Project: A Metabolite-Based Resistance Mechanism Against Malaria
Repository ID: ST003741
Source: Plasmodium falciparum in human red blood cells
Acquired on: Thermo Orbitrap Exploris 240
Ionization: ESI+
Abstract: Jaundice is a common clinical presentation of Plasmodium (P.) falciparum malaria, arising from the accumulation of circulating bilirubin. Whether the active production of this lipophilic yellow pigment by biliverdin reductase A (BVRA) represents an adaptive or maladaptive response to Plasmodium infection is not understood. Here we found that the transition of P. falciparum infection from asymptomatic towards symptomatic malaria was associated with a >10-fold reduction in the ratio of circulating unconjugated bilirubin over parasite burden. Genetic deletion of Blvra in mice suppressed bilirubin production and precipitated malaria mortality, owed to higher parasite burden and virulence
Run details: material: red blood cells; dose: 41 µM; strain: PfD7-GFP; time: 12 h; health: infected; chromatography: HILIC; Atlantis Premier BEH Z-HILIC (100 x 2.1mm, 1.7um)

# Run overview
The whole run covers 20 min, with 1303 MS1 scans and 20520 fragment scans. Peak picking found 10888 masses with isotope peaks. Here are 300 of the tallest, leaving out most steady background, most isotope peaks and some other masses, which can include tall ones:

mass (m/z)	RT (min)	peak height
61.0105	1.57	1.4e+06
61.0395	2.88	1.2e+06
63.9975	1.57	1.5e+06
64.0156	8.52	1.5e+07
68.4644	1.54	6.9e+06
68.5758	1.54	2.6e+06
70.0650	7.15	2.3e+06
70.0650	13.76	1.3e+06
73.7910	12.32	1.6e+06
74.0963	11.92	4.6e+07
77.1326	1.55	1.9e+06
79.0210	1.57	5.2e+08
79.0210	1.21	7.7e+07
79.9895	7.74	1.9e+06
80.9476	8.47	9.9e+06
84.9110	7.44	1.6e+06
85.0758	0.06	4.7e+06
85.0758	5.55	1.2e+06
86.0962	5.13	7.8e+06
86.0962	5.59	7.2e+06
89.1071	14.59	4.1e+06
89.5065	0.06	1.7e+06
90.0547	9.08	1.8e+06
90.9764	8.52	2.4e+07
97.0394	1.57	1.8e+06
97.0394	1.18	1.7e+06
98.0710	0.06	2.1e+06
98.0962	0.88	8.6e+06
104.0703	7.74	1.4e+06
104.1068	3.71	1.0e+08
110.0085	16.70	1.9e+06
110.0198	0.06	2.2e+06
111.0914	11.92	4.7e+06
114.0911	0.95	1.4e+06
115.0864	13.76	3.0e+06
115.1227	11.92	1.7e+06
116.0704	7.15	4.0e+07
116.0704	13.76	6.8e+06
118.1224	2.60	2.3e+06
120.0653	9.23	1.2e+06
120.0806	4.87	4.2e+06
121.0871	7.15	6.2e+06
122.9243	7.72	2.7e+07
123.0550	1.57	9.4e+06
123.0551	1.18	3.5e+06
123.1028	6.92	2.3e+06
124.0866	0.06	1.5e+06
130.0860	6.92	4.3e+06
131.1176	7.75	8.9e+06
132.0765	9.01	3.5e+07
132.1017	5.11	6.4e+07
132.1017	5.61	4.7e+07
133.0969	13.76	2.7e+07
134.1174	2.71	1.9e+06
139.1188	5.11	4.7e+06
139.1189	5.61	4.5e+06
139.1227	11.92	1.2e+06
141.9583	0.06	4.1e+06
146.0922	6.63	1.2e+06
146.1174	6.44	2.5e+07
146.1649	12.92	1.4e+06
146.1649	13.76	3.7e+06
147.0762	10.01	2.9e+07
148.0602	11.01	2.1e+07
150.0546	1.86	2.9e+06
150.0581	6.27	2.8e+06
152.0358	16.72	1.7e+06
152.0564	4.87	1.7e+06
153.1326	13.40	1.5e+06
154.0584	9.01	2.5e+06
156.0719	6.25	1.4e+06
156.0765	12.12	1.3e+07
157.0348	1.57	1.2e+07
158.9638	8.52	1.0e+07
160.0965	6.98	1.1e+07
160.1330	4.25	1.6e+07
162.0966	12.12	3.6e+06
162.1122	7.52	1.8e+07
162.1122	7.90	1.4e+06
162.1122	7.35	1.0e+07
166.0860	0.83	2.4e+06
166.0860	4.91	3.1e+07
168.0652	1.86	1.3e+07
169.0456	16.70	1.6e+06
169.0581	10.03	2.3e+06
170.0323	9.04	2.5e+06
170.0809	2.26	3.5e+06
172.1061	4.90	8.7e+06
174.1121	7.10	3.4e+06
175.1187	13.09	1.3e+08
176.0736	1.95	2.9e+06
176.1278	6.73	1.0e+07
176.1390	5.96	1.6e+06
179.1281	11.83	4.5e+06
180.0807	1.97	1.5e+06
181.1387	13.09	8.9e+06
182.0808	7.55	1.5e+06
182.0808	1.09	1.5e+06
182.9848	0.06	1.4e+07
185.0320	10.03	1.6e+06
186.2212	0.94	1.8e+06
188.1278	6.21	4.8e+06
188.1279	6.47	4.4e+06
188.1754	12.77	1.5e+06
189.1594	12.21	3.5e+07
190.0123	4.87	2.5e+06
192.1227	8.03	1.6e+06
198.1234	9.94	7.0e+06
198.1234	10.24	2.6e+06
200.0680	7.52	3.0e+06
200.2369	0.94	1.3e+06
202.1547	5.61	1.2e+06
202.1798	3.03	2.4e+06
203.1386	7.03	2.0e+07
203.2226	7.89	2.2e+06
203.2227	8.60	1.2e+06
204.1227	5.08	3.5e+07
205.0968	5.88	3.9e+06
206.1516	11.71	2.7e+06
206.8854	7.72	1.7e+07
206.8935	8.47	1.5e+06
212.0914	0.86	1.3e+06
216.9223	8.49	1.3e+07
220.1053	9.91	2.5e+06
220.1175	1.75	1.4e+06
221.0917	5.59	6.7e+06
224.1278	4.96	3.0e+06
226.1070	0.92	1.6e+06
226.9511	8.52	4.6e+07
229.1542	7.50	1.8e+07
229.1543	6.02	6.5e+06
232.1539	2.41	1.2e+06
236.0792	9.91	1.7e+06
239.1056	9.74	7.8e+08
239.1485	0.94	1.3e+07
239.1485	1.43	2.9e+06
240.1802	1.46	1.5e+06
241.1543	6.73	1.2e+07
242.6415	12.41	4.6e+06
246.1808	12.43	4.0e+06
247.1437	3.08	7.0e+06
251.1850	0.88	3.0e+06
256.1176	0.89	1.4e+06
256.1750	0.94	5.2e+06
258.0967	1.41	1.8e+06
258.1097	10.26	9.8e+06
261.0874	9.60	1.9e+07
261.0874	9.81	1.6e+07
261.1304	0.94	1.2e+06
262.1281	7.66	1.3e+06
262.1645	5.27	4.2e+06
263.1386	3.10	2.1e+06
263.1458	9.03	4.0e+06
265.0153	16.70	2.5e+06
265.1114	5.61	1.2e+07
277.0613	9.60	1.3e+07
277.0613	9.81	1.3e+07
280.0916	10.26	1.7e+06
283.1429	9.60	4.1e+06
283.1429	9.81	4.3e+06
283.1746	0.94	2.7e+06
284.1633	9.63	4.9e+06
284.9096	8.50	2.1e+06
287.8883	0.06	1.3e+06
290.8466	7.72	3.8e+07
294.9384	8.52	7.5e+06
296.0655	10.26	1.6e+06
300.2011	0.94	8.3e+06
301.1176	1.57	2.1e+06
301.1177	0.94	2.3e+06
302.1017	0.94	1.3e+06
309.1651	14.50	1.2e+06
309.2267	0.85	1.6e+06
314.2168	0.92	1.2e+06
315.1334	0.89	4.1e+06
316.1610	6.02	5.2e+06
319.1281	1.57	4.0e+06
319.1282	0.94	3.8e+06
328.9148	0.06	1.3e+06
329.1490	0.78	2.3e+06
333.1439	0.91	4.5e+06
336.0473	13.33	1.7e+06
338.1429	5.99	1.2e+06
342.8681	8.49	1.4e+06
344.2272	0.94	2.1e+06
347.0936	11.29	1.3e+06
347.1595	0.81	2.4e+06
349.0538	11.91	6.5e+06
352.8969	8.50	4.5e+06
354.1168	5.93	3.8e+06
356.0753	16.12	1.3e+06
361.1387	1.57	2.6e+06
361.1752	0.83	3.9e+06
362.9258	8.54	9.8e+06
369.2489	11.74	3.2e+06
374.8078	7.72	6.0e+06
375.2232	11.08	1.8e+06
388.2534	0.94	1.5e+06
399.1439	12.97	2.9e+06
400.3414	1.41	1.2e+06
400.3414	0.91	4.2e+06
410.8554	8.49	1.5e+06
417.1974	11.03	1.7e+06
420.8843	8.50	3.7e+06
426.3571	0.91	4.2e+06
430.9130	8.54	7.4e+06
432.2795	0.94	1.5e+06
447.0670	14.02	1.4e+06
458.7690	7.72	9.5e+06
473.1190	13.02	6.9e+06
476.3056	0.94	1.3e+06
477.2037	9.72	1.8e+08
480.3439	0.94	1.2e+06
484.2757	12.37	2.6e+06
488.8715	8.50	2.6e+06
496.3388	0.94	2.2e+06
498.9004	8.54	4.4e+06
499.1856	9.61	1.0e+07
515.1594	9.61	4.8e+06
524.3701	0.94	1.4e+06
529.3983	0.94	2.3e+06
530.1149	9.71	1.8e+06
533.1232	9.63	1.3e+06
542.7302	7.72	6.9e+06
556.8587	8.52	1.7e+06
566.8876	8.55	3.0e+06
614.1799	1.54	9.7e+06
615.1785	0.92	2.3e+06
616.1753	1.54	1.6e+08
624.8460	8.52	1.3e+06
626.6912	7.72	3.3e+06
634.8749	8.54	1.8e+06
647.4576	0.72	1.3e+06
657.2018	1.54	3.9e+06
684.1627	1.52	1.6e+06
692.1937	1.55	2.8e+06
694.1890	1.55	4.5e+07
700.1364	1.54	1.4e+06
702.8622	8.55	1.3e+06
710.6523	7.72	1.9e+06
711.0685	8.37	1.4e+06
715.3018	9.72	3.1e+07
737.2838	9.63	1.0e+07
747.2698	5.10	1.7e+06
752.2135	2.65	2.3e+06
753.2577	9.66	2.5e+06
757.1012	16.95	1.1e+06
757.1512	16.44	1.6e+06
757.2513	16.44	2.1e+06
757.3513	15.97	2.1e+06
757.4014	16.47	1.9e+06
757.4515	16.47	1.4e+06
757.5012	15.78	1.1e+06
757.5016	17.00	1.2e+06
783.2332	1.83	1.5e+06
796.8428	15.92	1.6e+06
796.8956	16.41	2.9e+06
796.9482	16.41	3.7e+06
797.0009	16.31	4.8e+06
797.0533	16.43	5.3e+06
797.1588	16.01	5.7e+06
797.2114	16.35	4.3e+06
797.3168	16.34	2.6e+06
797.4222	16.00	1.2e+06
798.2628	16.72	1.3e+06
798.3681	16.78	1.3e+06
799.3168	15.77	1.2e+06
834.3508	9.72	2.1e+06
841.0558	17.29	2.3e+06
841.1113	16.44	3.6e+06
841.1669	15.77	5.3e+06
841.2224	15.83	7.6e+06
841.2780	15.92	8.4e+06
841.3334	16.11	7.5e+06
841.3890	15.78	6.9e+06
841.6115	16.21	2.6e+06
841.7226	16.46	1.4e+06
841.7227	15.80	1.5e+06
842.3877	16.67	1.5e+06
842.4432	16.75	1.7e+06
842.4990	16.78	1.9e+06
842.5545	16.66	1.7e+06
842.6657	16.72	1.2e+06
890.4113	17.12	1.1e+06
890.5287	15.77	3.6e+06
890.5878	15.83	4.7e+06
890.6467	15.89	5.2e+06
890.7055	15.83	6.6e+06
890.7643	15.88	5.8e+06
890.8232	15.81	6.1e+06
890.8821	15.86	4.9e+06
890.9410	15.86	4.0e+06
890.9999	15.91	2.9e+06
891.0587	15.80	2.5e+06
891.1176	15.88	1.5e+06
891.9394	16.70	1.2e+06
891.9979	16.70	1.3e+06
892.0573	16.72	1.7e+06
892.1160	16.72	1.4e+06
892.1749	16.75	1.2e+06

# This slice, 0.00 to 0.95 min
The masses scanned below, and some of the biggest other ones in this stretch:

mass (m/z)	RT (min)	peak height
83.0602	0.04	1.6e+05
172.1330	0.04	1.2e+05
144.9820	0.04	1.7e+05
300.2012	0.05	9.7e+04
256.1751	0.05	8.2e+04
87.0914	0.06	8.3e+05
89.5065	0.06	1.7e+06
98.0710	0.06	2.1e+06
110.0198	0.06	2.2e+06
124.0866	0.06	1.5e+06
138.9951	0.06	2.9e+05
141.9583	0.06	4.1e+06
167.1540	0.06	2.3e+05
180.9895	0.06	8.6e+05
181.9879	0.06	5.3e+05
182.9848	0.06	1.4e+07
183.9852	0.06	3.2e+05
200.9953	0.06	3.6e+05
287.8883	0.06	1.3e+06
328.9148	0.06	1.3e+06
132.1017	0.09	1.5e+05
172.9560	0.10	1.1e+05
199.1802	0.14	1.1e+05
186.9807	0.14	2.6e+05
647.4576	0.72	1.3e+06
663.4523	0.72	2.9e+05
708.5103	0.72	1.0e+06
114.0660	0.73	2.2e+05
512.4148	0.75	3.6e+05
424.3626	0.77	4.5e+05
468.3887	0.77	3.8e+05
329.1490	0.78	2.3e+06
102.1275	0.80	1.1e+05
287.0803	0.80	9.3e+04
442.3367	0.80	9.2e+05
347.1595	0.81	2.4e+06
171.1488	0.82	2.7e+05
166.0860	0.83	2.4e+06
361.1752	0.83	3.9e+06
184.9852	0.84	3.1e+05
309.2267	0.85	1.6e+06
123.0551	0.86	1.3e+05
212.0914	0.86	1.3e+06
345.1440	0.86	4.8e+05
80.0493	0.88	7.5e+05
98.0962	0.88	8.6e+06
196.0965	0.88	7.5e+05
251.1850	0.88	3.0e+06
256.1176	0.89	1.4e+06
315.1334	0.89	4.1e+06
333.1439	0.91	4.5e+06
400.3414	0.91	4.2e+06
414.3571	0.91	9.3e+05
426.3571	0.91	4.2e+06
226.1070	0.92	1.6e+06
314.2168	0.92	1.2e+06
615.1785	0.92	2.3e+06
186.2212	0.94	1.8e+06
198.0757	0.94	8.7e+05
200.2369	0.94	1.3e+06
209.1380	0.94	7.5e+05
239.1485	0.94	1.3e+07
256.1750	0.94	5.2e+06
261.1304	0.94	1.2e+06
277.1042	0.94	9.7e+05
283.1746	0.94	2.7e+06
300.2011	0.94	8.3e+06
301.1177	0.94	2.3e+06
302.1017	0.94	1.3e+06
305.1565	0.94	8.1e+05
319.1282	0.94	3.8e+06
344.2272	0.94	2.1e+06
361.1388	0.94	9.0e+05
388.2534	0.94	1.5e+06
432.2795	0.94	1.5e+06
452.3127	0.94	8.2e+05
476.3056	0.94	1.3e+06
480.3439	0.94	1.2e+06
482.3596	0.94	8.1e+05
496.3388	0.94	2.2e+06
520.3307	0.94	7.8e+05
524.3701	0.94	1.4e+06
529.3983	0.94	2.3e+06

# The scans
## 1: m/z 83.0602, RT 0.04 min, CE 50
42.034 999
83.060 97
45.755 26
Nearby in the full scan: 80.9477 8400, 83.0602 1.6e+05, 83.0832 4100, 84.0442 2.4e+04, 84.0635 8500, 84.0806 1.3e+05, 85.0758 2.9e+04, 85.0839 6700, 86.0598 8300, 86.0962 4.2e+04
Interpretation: The ion is C4H7N2+. This scan alone may not settle the call. Estimated probability 0.98.
Assigned peaks:
42.034 = C2H4N+ (loss of C2H3N)
83.060 = C4H7N2+ (precursor)

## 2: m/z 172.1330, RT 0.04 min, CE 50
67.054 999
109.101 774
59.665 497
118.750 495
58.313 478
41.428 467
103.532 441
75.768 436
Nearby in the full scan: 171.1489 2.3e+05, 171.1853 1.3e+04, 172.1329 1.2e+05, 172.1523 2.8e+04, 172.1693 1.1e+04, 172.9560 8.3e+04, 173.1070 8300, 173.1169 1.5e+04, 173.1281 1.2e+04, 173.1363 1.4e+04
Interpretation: The ion is C9H18NO2+. Some main peaks are unassigned, so the spectrum may be mixed.

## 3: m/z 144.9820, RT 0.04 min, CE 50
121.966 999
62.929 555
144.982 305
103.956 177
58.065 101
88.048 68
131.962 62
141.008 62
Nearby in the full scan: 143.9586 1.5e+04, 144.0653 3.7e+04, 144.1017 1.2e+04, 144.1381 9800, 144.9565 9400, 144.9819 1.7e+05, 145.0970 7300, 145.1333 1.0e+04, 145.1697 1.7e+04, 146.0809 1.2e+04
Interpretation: Likely inorganic or metal-containing ion. This scan alone may not settle the call. Estimated probability 0.78.

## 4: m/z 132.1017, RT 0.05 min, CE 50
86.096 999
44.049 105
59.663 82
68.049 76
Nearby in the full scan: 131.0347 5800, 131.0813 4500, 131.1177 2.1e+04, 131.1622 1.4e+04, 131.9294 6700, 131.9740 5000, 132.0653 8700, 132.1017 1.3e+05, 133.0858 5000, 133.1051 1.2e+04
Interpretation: Likely Leucine, CC(C)CC(N)C(=O)O or a close isomer (C6H13NO2, [M+H]+). Estimated probability 0.82. Likely class: Carboxylic acids and derivatives.
Assigned peaks:
44.049 = C2H6N+ (loss of C4H8O2)
68.049 = C4H6N+
86.096 = C5H12N+ (loss of CH2O2)

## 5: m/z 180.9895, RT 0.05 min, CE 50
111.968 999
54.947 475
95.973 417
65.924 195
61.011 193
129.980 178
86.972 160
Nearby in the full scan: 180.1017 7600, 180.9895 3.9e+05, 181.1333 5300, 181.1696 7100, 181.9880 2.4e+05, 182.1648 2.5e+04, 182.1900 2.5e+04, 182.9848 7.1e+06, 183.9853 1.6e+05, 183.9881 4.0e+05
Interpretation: Likely inorganic or metal-containing ion. Estimated probability 0.80.

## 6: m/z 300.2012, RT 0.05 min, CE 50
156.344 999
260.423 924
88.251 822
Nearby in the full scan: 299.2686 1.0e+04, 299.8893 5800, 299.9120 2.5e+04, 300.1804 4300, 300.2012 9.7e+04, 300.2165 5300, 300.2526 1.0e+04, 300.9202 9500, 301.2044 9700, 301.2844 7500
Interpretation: The ion is C12H30NO7+. This scan alone may not settle the call. Some main peaks are unassigned, so the spectrum may be mixed.

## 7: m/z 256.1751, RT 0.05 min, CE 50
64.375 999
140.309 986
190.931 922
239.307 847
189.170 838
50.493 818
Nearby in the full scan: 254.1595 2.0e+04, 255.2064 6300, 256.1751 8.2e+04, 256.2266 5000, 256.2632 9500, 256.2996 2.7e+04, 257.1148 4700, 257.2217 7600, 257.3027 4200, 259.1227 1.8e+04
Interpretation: Ion formula probably C10H26NO6+. This ion alone may not settle the call. Some main peaks are unassigned, so the spectrum may be mixed.

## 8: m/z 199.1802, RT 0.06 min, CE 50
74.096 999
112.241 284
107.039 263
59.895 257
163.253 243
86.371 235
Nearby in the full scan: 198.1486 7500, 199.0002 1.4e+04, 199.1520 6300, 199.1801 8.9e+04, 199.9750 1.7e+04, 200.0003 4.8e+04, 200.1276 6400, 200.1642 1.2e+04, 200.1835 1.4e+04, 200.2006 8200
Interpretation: Likely formula C11H22N2O ([M+H]+, ion C11H23N2O+). Some main peaks are unassigned, so the spectrum may be mixed.

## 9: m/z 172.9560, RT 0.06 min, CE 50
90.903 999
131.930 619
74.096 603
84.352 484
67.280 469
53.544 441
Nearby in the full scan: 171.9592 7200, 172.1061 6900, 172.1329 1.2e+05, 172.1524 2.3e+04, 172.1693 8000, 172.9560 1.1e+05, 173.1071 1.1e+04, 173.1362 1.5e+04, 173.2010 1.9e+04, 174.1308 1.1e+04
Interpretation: Likely inorganic or metal-containing ion. This scan alone may not settle the call. Estimated probability 0.78.

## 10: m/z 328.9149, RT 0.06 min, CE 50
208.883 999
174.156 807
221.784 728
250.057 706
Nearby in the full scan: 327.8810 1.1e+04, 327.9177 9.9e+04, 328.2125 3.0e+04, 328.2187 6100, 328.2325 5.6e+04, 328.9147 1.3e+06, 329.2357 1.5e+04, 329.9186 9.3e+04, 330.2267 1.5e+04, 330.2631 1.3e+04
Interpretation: Likely inorganic or metal-containing ion. This scan alone may not settle the call. Estimated probability 0.78.

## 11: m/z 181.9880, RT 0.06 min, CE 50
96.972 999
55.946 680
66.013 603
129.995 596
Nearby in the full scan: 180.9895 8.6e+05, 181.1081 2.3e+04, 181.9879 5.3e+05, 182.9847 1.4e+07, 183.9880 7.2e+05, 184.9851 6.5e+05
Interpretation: Likely inorganic or metal-containing ion. This scan alone may not settle the call. Estimated probability 0.78.

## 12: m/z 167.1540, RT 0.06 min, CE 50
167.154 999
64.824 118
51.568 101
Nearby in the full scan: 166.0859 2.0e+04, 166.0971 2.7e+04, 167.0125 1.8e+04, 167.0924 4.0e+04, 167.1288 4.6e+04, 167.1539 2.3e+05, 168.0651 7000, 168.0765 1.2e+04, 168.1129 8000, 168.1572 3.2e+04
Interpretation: The ion is C10H19N2+. This scan alone may not settle the call.

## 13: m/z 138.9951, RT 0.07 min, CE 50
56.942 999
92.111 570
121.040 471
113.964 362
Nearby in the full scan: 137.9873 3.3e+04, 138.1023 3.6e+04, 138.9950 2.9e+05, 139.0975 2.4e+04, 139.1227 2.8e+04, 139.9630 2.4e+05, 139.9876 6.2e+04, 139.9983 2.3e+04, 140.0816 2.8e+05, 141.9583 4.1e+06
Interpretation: Likely inorganic or metal-containing ion. This scan alone may not settle the call. Estimated probability 0.78.

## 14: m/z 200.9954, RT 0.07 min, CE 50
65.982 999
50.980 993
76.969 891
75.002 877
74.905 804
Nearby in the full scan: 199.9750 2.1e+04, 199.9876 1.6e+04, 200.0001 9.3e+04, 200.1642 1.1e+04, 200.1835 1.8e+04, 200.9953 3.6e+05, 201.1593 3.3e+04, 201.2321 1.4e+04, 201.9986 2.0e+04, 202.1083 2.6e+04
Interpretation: Likely inorganic or metal-containing ion. Estimated probability 0.65.

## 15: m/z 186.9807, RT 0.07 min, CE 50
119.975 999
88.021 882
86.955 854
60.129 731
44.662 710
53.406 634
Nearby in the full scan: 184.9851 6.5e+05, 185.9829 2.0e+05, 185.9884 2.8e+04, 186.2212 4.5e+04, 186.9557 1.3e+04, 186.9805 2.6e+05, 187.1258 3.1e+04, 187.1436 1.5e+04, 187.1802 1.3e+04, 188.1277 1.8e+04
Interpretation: Likely inorganic or metal-containing ion. This scan alone may not settle the call. Estimated probability 0.78.

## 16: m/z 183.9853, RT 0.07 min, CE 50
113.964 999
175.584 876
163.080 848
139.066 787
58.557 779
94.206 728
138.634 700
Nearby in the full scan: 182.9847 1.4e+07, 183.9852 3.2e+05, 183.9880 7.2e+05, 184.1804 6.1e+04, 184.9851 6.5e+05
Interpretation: Likely inorganic or metal-containing ion. This scan alone may not settle the call. Estimated probability 0.78.

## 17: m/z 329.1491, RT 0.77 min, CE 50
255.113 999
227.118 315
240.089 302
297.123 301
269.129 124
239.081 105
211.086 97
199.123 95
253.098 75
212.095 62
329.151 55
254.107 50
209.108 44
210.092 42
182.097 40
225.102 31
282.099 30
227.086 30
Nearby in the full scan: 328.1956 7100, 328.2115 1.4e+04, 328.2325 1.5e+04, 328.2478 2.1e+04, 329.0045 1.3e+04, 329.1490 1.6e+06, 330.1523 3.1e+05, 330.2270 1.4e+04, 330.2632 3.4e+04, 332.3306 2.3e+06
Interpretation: The ion is C18H21N2O4+. Estimated probability 0.98.
Assigned peaks:
182.097 = C13H12N+ (loss of C5H9NO4)
199.123 = C13H15N2+ (loss of C5H6O4)
209.108 = C14H13N2+ (loss of C4H8O4)
211.086 = C13H11N2O+ (loss of C5H10O3)
227.118 = C14H15N2O+ (loss of C4H6O3)
239.081 = C14H11N2O2+ (loss of C4H10O2)
240.089 = C14H12N2O2+•
253.098 = C15H13N2O2+ (loss of C3H8O2)
255.113 = C15H15N2O2+ (loss of C3H6O2)
269.129 = C16H17N2O2+ (loss of C2H4O2)
297.123 = C17H17N2O3+ (loss of CH4O)
329.151 = C18H21N2O4+ (precursor)

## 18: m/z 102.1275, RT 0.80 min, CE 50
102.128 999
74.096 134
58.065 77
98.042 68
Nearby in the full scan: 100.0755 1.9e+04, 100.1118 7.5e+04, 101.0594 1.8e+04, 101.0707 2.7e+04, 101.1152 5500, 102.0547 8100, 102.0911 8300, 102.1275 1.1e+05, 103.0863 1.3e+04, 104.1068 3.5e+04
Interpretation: Likely formula C6H15N ([M+H]+, ion C6H16N+). Estimated probability 0.83. Likely class: Organonitrogen compounds.
Assigned peaks:
58.065 = C3H8N+ (loss of C3H8)
74.096 = C4H12N+ (loss of C2H4)
102.128 = C6H16N+ (precursor)
Possible structures for C6H15N [M+H]+ (probability):
0.41 Triethylamine, CCN(CC)CC
0.17 hexylamine, CCCCCCN
0.42 something else

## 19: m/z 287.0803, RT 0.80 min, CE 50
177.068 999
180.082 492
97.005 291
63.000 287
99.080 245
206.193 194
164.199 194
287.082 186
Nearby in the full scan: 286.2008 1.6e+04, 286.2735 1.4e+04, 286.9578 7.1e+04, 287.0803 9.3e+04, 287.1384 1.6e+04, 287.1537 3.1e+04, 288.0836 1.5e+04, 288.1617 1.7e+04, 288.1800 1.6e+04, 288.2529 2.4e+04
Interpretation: Tentatively CCC1(COP(C)(=O)OC)COP(C)(=O)OC1 (C9H20O6P2, [M+H]+). This scan alone may not settle the call. Estimated probability 0.66. The spectrum may be mixed.
Assigned peaks:
97.005 = CH6O3P+ (loss of C8H15O3P)
99.080 = C6H11O+ (loss of C3H10O5P2)
177.068 = C7H14O3P+ (loss of C2H7O3P)
287.082 = C9H21O6P2+ (precursor)
Possible structures for C9H20O6P2 [M+H]+ (probability):
0.66 CCC1(COP(C)(=O)OC)COP(C)(=O)OC1
0.34 something else

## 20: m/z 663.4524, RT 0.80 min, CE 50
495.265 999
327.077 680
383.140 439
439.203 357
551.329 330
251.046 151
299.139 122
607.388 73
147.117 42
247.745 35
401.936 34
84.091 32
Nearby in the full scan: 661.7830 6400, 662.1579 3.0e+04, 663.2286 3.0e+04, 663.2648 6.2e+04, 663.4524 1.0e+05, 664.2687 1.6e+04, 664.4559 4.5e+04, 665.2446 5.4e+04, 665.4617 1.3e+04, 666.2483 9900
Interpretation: Likely Tris(2,4-di-tert-butylphenyl)phosphate, CC(C)(C)c1ccc(OP(=O)(Oc2ccc(C(C)(C)C)cc2C(C)(C)C)Oc2ccc(C(C)(C)C)cc2C(C)(C)C)c(C(C)(C)C)c1 or a close isomer (C42H63O4P, [M+H]+). Estimated probability 0.78. Likely class: Organic phosphoric acids and derivatives.
Assigned peaks:
147.117 = C11H15+
251.046 = C12H12O4P+
327.077 = C18H16O4P+
383.140 = C22H24O4P+
439.203 = C26H32O4P+
495.265 = C30H40O4P+ (loss of C12H24)
551.329 = C34H48O4P+ (loss of C8H16)
Possible structures for C42H63O4P [M+H]+ (probability):
0.45 Tris(2,4-di-tert-butylphenyl)phosphate, CC(C)(C)c1ccc(OP(=O)(Oc2ccc(C(C)(C)C)cc2C(C)(C)C)Oc2ccc(C(C)(C)C)cc2C(C)(C)C)c(C(C)(C)C)c1
0.05 tris(3,5-ditert-butylphenyl) phosphate, CC(C)(C)c1cc(OP(=O)(Oc2cc(C(C)(C)C)cc(C(C)(C)C)c2)Oc2cc(C(C)(C)C)cc(C(C)(C)C)c2)cc(C(C)(C)C)c1
0.05 tris[2-(2,4,4-trimethylpentan-2-yl)phenyl] phosphate, CC(C)(C)CC(C)(C)c1ccccc1OP(=O)(Oc1ccccc1C(C)(C)CC(C)(C)C)Oc1ccccc1C(C)(C)CC(C)(C)C
0.45 something else

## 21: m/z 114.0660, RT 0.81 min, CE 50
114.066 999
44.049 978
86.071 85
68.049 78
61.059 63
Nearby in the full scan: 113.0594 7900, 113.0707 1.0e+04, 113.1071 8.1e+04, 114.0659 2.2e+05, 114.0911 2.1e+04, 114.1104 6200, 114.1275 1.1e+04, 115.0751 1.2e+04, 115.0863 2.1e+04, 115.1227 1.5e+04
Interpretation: [M+H]+ of C4H7N3O, probably Creatinine, CN1CC(=O)NC1=N. Estimated probability 0.85.
Assigned peaks:
44.049 = C2H6N+ (loss of C2H2N2O)
86.071 = C3H8N3+ (loss of CO)
114.066 = C4H8N3O+ (precursor)
Possible structures for C4H7N3O [M+H]+ (probability):
0.85 Creatinine, CN1CC(=O)NC1=N
0.15 something else

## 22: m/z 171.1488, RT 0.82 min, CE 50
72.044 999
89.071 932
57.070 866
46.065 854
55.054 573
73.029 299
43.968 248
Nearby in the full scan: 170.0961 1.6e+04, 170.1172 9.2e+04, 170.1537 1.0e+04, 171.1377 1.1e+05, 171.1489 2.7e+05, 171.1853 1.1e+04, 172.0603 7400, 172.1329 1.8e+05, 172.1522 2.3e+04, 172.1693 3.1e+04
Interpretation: [M+H]+ of C9H18N2O, probably 3-Cyclohexyl-1,1-dimethylurea, CN(C)C(=O)NC1CCCCC1. Estimated probability 0.88. Likely class: Organic carbonic acids and derivatives.
Assigned peaks:
46.065 = C2H8N+ (loss of C7H11NO)
55.054 = C4H7+ (loss of C5H12N2O)
57.070 = C4H9+ (loss of C5H10N2O)
72.044 = C3H6NO+ (loss of C6H13N)
89.071 = C3H9N2O+ (loss of C6H10)
Possible structures for C9H18N2O [M+H]+ (probability):
0.88 3-Cyclohexyl-1,1-dimethylurea, CN(C)C(=O)NC1CCCCC1
0.12 something else

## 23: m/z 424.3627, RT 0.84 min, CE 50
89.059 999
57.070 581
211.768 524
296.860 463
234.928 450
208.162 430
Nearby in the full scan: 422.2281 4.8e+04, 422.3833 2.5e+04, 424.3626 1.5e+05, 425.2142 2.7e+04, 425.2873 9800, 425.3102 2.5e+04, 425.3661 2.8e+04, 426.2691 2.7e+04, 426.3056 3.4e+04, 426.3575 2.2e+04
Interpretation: Likely Laureth-5, CCCCCCCCCCCCOCCOCCOCCOCCOCCO or a close isomer (C22H46O6, [M+NH4]+). Some main peaks are unassigned, so the spectrum may be mixed.

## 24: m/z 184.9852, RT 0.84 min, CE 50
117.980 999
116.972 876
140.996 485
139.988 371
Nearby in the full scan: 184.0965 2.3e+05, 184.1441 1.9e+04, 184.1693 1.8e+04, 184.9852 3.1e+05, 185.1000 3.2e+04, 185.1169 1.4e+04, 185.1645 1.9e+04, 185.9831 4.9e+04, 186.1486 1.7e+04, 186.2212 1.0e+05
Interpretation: Likely inorganic or metal-containing ion. Estimated probability 0.65.

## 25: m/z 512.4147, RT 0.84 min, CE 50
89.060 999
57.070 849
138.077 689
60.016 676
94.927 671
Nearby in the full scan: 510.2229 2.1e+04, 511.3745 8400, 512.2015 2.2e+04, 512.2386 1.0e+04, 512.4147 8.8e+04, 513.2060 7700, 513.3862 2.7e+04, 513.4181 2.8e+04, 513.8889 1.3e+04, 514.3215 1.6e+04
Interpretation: Ion formula probably C26H58NO8+.

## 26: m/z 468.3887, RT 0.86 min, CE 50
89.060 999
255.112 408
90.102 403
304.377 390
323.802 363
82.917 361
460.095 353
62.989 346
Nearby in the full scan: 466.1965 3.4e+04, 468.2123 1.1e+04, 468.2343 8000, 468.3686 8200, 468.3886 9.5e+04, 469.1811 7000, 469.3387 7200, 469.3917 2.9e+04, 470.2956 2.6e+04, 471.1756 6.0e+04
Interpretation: Ion formula probably C24H54NO7+. This scan alone may not settle the call. Some main peaks are unassigned, so the spectrum may be mixed.

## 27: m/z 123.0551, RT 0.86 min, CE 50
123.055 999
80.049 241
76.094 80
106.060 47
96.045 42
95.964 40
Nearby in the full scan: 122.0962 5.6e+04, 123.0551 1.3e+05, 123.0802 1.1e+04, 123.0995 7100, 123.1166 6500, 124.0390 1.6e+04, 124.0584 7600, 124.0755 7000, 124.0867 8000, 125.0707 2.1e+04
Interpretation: Tentatively Isonicotinamide, NC(=O)c1ccncc1 or a related isomer (C6H6N2O, [M+H]+). Estimated probability 0.53.
Assigned peaks:
80.049 = C5H6N+ (loss of HNCO)
96.045 = C5H6NO+ (loss of HCN)
123.055 = C6H7N2O+ (precursor)

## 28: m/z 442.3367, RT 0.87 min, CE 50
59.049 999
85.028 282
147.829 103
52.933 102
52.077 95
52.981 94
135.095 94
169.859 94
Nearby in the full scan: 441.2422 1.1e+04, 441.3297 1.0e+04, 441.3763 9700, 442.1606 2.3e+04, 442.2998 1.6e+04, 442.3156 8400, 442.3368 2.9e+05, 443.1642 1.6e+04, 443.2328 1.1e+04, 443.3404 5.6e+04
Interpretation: Tentatively PPG (7), CC(O)COC(C)COC(C)COC(C)COC(C)COC(C)COC(C)CO (C21H44O8, [M+NH4]+). This scan alone may not settle the call. Estimated probability 0.53.
Assigned peaks:
59.049 = C3H7O+
85.028 = C4H5O2+
Possible structures for C21H44O8 [M+NH4]+ (probability):
0.53 PPG (7), CC(O)COC(C)COC(C)COC(C)COC(C)COC(C)COC(C)CO
0.47 something else

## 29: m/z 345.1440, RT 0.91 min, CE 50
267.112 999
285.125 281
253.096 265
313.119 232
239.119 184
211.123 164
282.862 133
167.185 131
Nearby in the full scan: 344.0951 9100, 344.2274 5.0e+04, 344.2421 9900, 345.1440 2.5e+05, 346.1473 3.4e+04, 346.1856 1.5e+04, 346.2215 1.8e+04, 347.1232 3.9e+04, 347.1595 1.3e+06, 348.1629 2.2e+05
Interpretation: Likely formula C18H20N2O5 ([M+H]+, ion C18H21N2O5+). Estimated probability 0.72.
Assigned peaks:
211.123 = C14H15N2+ (loss of C4H6O5)
253.096 = C15H13N2O2+ (loss of C3H8O3)
267.112 = C16H15N2O2+ (loss of C2H6O3)
313.119 = C17H17N2O4+ (loss of CH4O)

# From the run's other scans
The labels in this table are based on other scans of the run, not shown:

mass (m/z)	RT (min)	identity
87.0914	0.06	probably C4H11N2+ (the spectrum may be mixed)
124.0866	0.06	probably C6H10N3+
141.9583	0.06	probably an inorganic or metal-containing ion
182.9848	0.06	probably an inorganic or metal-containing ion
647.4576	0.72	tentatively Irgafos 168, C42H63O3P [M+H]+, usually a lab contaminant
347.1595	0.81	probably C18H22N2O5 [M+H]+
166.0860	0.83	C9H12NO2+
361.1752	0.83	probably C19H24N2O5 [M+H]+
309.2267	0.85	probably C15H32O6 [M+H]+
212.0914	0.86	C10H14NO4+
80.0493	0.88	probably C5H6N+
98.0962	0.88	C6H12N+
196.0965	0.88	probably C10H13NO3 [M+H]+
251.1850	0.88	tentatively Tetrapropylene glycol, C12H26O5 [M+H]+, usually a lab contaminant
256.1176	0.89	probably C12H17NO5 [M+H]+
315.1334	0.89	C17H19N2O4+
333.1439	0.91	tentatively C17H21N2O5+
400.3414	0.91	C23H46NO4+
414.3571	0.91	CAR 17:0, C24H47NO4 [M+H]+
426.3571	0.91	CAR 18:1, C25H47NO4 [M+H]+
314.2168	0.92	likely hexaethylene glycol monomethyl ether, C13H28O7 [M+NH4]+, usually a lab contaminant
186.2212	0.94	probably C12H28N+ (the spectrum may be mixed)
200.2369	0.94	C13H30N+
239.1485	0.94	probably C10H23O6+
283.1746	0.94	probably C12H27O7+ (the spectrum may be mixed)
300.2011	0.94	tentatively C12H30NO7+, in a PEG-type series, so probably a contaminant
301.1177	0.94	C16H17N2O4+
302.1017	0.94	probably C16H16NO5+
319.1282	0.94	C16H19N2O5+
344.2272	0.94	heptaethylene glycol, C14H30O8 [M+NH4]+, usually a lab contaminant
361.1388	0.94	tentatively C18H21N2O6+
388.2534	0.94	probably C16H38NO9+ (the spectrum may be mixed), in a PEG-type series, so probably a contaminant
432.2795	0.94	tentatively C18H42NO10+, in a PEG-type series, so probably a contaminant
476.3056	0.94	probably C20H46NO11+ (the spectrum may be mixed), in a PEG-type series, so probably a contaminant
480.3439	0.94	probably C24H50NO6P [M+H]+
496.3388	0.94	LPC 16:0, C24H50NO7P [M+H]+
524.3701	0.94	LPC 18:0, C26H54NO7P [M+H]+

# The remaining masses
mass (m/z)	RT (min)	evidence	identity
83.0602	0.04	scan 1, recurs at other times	probably C4H7N2+ (perhaps background, or a peak's tail)
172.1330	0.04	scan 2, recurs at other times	probably C9H18NO2+ (the spectrum may be mixed) (perhaps background, or a peak's tail)
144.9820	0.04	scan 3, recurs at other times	probably an inorganic or metal-containing ion (perhaps background, or a peak's tail)
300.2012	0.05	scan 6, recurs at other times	probably C12H30NO7+ (the spectrum may be mixed) (perhaps background, or a peak's tail)
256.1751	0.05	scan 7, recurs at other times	tentatively C10H26NO6+ (the spectrum may be mixed) (perhaps background, or a peak's tail)
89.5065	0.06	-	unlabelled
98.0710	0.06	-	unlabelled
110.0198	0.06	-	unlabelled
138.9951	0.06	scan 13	probably an inorganic or metal-containing ion
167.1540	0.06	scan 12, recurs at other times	probably C10H19N2+ (perhaps background, or a peak's tail)
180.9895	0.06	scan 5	probably an inorganic or metal-containing ion
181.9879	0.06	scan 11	probably an inorganic or metal-containing ion
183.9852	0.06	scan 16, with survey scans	probably an isotope peak of 181.9879
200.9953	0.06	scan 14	probably an inorganic or metal-containing ion
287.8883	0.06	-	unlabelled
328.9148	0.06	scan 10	probably an inorganic or metal-containing ion
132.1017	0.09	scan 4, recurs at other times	likely Leucine or an isomer, C6H13NO2 [M+H]+ (perhaps background, or a peak's tail)
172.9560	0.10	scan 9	probably an inorganic or metal-containing ion
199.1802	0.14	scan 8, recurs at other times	probably C11H22N2O [M+H]+ (the spectrum may be mixed) (perhaps background, or a peak's tail)
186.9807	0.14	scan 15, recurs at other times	probably an inorganic or metal-containing ion (perhaps background, or a peak's tail)
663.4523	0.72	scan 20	likely Tris(2,4-di-tert-butylphenyl)phosphate or an isomer, C42H63O4P [M+H]+, usually a lab contaminant
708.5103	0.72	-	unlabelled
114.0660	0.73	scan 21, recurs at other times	likely Creatinine, C4H7N3O [M+H]+ (perhaps background, or a peak's tail)
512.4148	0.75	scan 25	tentatively C26H58NO8+, in a PEG-type series, so probably a contaminant
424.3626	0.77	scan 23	likely Laureth-5 or an isomer, C22H46O6 [M+NH4]+ (the spectrum may be mixed), usually a lab contaminant
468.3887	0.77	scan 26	tentatively C24H54NO7+ (the spectrum may be mixed), in a PEG-type series, so probably a contaminant
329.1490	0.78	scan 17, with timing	probably [M+H-H2O]+ of the molecule that gives 347.1595 (C18H22N2O5)
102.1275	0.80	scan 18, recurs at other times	probably C6H15N [M+H]+ (perhaps background, or a peak's tail)
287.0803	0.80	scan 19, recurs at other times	tentatively CCC1(COP(C)(=O)OC)COP(C)(=O)OC1, C9H20O6P2 [M+H]+ (the spectrum may be mixed), usually a lab contaminant (perhaps background, or a peak's tail)
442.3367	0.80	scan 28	tentatively PPG (7), C21H44O8 [M+NH4]+, usually a lab contaminant
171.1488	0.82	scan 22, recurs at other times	likely 3-Cyclohexyl-1,1-dimethylurea, C9H18N2O [M+H]+ (perhaps background, or a peak's tail)
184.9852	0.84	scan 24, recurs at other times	probably an inorganic or metal-containing ion (perhaps background, or a peak's tail)
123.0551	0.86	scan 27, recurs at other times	tentatively Isonicotinamide or an isomer, C6H6N2O [M+H]+ (perhaps background, or a peak's tail)
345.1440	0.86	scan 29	probably C18H20N2O5 [M+H]+
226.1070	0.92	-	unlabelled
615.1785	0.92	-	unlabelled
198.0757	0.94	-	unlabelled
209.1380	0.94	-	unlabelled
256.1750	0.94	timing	probably [M+NH4]+ of the molecule that gives 239.1485 (C10H22O6)
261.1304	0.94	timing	probably [M+Na]+ of the molecule that gives 239.1485 (C10H22O6)
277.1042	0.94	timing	probably [M+K]+ of the molecule that gives 239.1485 (C10H22O6)
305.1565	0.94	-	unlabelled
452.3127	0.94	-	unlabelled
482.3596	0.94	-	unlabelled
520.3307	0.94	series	probably a PEG-type polymer or detergent, in a series with steps of C2H4O
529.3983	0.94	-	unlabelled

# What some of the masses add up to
- At 0.81 min, 2 masses probably come from one molecule, C18H22N2O5: 347.1595 [M+H]+ and 329.1490 [M+H-H2O]+.
- At 0.94 min, 4 masses probably come from one molecule, C10H22O6: 239.1485 [M+H]+, 261.1304 [M+Na]+, 256.1750 [M+NH4]+ and 277.1042 [M+K]+.